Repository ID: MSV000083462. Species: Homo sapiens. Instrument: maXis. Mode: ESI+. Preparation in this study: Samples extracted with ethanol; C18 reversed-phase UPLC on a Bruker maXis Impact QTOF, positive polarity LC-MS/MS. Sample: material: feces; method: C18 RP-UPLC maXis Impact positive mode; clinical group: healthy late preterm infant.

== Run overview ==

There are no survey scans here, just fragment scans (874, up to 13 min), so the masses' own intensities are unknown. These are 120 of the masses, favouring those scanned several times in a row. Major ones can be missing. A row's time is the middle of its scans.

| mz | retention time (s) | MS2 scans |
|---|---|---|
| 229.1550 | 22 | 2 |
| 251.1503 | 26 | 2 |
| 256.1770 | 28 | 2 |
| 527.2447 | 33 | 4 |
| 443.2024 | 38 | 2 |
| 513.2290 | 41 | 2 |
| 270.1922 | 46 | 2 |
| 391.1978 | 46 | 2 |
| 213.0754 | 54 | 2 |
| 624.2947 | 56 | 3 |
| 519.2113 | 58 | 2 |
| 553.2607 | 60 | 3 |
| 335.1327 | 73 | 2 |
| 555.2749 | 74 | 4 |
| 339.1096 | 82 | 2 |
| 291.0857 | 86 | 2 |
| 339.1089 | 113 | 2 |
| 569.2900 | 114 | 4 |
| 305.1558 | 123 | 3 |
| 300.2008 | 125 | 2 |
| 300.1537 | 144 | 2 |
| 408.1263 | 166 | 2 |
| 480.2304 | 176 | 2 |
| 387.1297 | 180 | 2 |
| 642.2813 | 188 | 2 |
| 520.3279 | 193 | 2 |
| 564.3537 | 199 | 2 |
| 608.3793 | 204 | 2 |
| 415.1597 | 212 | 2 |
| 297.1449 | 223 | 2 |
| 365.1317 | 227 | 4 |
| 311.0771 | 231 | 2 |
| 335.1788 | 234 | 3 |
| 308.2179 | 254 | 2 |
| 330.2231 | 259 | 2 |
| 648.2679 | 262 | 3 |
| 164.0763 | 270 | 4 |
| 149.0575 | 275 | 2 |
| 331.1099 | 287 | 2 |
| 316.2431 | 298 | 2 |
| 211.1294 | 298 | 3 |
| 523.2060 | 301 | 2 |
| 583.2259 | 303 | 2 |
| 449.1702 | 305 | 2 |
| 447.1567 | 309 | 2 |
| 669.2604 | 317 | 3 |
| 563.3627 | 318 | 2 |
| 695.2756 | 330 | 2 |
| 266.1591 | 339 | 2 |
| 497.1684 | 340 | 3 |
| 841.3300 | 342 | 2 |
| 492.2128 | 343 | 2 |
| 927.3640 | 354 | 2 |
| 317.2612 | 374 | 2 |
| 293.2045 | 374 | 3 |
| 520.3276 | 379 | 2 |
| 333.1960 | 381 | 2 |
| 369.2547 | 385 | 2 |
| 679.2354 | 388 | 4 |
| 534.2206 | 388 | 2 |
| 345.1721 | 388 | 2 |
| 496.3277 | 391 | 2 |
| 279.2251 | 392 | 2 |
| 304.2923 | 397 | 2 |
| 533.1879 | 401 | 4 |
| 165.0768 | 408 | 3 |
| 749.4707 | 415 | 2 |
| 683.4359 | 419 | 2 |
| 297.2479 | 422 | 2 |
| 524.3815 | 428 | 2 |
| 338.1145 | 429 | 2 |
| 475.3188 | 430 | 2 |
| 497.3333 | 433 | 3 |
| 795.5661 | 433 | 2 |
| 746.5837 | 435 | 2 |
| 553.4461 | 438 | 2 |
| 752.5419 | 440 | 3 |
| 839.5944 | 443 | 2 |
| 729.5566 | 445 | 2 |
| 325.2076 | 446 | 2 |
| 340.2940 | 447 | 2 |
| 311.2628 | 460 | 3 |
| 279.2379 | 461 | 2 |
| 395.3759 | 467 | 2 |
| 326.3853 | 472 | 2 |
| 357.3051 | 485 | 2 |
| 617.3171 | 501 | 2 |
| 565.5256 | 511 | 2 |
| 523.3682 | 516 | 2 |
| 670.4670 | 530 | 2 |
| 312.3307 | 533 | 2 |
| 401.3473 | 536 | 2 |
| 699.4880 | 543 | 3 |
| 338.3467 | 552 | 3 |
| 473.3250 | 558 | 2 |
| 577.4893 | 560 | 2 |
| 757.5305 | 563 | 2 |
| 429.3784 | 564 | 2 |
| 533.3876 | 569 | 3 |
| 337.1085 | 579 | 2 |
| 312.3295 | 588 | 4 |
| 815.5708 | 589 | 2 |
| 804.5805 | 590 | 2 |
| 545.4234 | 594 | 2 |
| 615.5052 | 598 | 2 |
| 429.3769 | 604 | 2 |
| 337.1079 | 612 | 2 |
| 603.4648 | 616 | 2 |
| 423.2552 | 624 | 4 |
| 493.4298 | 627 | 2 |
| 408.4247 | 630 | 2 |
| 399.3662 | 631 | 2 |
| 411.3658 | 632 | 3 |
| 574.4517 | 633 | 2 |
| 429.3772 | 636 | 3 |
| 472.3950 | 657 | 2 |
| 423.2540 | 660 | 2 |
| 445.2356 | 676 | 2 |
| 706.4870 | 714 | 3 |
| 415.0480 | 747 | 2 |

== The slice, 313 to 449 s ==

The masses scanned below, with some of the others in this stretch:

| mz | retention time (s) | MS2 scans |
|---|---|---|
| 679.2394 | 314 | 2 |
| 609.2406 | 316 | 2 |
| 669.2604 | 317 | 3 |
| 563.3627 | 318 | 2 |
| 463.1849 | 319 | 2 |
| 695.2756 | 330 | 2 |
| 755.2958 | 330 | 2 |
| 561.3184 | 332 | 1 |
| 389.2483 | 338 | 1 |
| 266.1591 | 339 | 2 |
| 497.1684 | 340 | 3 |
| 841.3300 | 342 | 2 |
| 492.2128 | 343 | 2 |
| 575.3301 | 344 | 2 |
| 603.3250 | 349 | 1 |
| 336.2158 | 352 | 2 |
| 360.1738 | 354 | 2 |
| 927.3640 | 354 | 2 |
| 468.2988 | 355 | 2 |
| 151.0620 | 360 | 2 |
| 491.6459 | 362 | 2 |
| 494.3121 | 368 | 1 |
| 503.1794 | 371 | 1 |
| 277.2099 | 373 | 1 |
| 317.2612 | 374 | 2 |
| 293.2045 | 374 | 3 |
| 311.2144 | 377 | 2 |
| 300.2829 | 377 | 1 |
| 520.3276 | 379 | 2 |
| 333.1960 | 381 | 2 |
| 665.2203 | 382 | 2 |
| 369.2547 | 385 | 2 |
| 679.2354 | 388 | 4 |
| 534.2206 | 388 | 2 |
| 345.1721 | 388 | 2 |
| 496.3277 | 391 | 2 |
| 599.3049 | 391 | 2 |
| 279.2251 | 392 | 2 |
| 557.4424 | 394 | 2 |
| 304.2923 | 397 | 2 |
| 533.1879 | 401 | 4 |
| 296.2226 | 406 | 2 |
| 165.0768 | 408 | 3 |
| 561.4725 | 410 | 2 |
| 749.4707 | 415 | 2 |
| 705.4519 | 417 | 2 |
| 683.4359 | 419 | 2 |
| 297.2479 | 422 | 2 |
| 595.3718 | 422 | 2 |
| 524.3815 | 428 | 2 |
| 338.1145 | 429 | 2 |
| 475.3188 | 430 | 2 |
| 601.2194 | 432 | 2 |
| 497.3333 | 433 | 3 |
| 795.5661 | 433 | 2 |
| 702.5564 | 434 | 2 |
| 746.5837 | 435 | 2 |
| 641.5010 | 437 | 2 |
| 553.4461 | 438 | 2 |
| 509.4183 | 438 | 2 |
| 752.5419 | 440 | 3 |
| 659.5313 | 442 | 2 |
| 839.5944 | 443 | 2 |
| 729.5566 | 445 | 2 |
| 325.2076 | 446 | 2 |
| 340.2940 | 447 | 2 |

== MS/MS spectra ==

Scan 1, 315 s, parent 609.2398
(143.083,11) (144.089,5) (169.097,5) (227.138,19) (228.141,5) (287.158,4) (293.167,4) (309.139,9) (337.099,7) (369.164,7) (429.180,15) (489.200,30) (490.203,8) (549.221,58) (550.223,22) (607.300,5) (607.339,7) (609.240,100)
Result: Mass differences fit C2H4O2 to 549.221, C6H12O6 to 429.180. Formula: undetermined. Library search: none.

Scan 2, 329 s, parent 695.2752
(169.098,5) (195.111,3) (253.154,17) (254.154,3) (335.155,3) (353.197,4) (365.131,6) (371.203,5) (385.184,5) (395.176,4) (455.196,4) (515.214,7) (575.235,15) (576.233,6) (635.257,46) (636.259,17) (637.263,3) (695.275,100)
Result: Mass differences fit C2H4O2 to 635.257, C6H12O6 to 515.214. Formula: undetermined. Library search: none.

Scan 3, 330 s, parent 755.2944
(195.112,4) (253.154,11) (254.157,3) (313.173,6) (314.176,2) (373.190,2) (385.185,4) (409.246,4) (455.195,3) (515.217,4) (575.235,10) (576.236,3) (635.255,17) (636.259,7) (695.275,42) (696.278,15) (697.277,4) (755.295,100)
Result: Mass differences fit C2H4O2 to 695.275, C6H12O6 to 575.235. Formula: undetermined. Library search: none.

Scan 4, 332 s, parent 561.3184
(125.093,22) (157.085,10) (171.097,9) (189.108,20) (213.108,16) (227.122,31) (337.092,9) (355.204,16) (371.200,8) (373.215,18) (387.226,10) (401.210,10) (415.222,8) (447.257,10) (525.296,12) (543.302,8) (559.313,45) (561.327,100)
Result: Mass differences fit H2O to 543.302, 2 H2O to 525.296. Formula: undetermined. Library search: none.

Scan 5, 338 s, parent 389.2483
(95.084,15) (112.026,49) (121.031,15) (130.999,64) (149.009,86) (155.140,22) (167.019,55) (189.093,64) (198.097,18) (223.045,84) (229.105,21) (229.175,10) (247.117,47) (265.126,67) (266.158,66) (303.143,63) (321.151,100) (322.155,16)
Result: Tentative composition C27H33O2+. Possibly formed in the source. Much of the strong signal is not assigned to this ion.

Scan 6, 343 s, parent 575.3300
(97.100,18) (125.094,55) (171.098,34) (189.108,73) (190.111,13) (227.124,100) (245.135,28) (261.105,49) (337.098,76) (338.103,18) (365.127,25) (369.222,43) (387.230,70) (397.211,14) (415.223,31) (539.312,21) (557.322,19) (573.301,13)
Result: Small ions: 97.100 C7H13+. Formula: undetermined. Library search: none.

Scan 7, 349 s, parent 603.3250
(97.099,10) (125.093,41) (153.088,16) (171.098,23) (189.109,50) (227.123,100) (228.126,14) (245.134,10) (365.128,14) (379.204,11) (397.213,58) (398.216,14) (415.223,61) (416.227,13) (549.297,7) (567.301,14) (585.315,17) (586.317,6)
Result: Mass differences fit H2O to 585.315, 2 H2O to 567.301. Small ions: 97.099 C7H13+. Formula: undetermined. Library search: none.

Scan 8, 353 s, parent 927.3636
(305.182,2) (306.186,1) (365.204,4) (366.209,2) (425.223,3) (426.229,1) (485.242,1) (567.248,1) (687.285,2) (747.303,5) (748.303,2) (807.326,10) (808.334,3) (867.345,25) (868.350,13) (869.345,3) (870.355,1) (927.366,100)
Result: Mass differences fit C2H4O2 to 867.345, C6H12O6 to 747.303. Formula: undetermined. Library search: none.

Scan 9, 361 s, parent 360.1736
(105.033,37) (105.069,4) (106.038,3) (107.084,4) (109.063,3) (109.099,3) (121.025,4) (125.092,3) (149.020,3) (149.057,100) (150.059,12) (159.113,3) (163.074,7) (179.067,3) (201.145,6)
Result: Formula candidates: C19H26N3O2S+, score 0.28. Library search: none.

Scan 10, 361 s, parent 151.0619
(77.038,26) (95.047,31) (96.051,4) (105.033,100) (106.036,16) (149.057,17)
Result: Likely formula C6H6N4O ([M+H]+, ion C6H7N4O+). This scan alone may not settle the call. Estimated probability 0.83.

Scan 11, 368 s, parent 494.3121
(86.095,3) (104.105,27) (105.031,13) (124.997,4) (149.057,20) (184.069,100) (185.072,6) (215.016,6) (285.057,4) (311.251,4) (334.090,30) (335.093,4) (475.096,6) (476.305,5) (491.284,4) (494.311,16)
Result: Formula: undetermined. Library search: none.

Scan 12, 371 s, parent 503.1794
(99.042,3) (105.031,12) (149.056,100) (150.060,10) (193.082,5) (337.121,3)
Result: Formula candidates: C24H33NaO8P+, score 0.09. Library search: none.

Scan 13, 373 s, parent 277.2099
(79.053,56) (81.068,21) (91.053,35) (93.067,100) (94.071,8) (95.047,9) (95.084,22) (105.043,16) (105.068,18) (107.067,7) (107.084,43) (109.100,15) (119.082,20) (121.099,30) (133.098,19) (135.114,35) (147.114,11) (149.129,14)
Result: Formula candidates: C13H29N2O4+, score 0.09. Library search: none.

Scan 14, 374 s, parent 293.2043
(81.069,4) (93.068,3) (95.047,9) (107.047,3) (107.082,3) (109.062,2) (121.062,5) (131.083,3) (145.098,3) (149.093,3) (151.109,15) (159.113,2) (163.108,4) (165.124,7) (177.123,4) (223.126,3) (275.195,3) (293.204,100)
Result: Mass differences fit H2O to 275.195. Formula: undetermined. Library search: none.

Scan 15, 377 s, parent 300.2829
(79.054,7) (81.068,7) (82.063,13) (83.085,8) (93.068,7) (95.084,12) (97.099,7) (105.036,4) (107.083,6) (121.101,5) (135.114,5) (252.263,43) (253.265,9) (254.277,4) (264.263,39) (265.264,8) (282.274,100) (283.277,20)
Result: Mass differences fit 2 H2O to 264.263. Small ions: 97.099 C7H13+, 83.085 C6H11+. Formula: undetermined. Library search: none.

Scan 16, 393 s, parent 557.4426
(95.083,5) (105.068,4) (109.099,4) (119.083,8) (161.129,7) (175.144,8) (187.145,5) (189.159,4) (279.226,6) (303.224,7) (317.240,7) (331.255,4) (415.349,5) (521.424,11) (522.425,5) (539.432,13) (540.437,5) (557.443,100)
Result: Mass differences fit H2O to 539.432, 2 H2O to 521.424. Formula: undetermined. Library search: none.

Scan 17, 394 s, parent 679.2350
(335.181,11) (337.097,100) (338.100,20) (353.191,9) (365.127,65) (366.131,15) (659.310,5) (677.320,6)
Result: Formula candidates: C43H35O8+, score 0.10. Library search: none.

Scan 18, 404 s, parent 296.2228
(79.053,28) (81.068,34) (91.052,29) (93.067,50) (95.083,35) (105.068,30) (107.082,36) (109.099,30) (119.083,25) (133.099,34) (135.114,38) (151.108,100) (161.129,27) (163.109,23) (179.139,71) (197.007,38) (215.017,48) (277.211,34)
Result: Ion formula C17H30NO3+; adduct and structure open. Much of the strong signal is not assigned to this ion.

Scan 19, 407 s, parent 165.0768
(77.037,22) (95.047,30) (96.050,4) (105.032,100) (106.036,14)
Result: Formula candidates: C7H9N4O+, score 0.62. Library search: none.

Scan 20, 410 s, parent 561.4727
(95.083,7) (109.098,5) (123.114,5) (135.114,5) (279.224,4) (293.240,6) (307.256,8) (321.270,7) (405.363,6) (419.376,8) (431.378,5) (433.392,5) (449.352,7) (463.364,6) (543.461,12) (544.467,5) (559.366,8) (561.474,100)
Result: Mass differences fit H2O to 543.461. Formula: undetermined. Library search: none.

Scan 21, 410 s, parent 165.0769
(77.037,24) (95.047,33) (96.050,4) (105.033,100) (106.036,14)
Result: Formula candidates: C7H9N4O+, score 0.88. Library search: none.

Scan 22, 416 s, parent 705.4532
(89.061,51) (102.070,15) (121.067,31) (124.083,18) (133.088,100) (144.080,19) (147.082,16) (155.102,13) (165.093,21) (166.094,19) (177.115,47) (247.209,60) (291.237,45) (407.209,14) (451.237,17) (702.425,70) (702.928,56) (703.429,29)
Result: Small ions: 89.061 C4H9O2+. Often a marker: 89.061 (polyethylene glycol unit); isomers are possible. Formula: undetermined. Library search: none.

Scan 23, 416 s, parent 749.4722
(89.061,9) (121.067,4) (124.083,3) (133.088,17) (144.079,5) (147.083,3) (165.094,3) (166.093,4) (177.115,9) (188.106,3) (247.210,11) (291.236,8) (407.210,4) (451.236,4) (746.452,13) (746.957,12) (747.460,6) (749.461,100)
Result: Small ions: 89.061 C4H9O2+. Often a marker: 89.061 (polyethylene glycol unit); isomers are possible. Formula: undetermined. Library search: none.

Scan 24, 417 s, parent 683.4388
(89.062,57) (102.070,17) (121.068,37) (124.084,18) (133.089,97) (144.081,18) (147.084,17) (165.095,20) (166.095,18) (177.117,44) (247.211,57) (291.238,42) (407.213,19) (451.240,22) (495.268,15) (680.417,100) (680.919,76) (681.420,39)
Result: Tentative composition C35H64NaO11+. This scan alone may not settle the call.

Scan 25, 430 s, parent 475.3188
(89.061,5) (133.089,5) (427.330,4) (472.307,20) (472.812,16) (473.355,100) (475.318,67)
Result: Tentative composition C27H43N2O5+. This spectrum alone may not be enough to confirm it. Much of the strong signal is not assigned to this ion.

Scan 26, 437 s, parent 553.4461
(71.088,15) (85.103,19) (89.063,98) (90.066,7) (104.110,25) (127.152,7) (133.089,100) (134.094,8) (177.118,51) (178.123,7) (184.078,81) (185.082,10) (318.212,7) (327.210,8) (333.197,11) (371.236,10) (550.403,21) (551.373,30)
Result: Tentative composition C28H61N2O8+. Another ion of the same compound would help confirm this. Much of the strong signal is not assigned to this ion.

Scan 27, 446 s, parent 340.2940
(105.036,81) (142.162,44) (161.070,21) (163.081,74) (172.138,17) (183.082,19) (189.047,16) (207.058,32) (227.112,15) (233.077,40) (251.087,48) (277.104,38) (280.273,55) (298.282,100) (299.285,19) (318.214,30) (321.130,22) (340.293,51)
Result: Mass differences fit C2H2O to 298.282, C2H4O2 to 280.273. Formula: undetermined. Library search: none.

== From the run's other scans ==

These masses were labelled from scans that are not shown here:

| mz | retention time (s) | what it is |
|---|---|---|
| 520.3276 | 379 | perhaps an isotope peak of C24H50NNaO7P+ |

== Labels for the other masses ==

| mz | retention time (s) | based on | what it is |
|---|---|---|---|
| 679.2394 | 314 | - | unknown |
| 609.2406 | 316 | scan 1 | unknown |
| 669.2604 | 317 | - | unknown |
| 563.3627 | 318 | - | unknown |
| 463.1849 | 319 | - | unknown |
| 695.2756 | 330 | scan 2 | unknown |
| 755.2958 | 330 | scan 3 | unknown |
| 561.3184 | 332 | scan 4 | unknown |
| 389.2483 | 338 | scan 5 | tentatively C27H33O2+ (the spectrum may be mixed) |
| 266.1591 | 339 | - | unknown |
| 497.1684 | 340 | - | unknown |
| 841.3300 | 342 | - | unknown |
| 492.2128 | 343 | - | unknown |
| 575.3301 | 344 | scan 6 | unknown |
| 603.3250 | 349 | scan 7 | unknown |
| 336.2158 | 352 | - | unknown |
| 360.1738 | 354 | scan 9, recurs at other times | unknown (perhaps background, or a peak's tail) |
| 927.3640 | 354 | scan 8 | unknown |
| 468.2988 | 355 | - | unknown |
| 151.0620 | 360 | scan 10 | probably C6H6N4O [M+H]+ |
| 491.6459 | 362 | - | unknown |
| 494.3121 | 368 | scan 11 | unknown |
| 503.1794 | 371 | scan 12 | unknown |
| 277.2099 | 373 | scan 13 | unknown |
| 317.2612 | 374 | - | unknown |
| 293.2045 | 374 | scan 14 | unknown |
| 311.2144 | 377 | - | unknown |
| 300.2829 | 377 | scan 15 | unknown |
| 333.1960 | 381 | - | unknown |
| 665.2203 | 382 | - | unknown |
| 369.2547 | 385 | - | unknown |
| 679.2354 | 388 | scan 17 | unknown |
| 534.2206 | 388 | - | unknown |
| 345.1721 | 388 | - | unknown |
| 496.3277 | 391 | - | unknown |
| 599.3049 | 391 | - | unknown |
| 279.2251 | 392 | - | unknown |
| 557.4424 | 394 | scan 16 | unknown |
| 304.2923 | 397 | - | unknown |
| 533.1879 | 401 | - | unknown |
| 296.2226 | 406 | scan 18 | probably C17H30NO3+ (the spectrum may be mixed) |
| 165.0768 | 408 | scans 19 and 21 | unknown |
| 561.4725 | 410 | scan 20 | unknown |
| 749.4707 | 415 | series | likely a PEG-type polymer or detergent, in a series with steps of C2H4O |
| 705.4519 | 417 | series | likely a PEG-type polymer or detergent, in a series with steps of C2H4O |
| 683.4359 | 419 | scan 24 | tentatively C35H64NaO11+, in a PEG-type series, so probably a contaminant |
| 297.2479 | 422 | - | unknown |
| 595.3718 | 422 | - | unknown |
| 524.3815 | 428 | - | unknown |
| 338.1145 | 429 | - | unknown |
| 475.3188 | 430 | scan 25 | tentatively C27H43N2O5+ (the spectrum may be mixed) |
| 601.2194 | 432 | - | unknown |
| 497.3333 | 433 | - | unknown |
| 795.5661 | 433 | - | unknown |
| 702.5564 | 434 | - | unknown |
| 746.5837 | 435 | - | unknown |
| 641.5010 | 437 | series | likely a PEG-type polymer or detergent, in a series with steps of C2H4O |
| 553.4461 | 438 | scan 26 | tentatively C28H61N2O8+ (the spectrum may be mixed) |
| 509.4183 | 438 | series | likely a PEG-type polymer or detergent, in a series with steps of C2H4O |
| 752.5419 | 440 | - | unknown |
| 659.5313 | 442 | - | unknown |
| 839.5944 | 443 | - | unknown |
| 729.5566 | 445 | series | likely a PEG-type polymer or detergent, in a series with steps of C2H4O |
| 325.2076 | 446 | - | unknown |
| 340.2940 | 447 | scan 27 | unknown |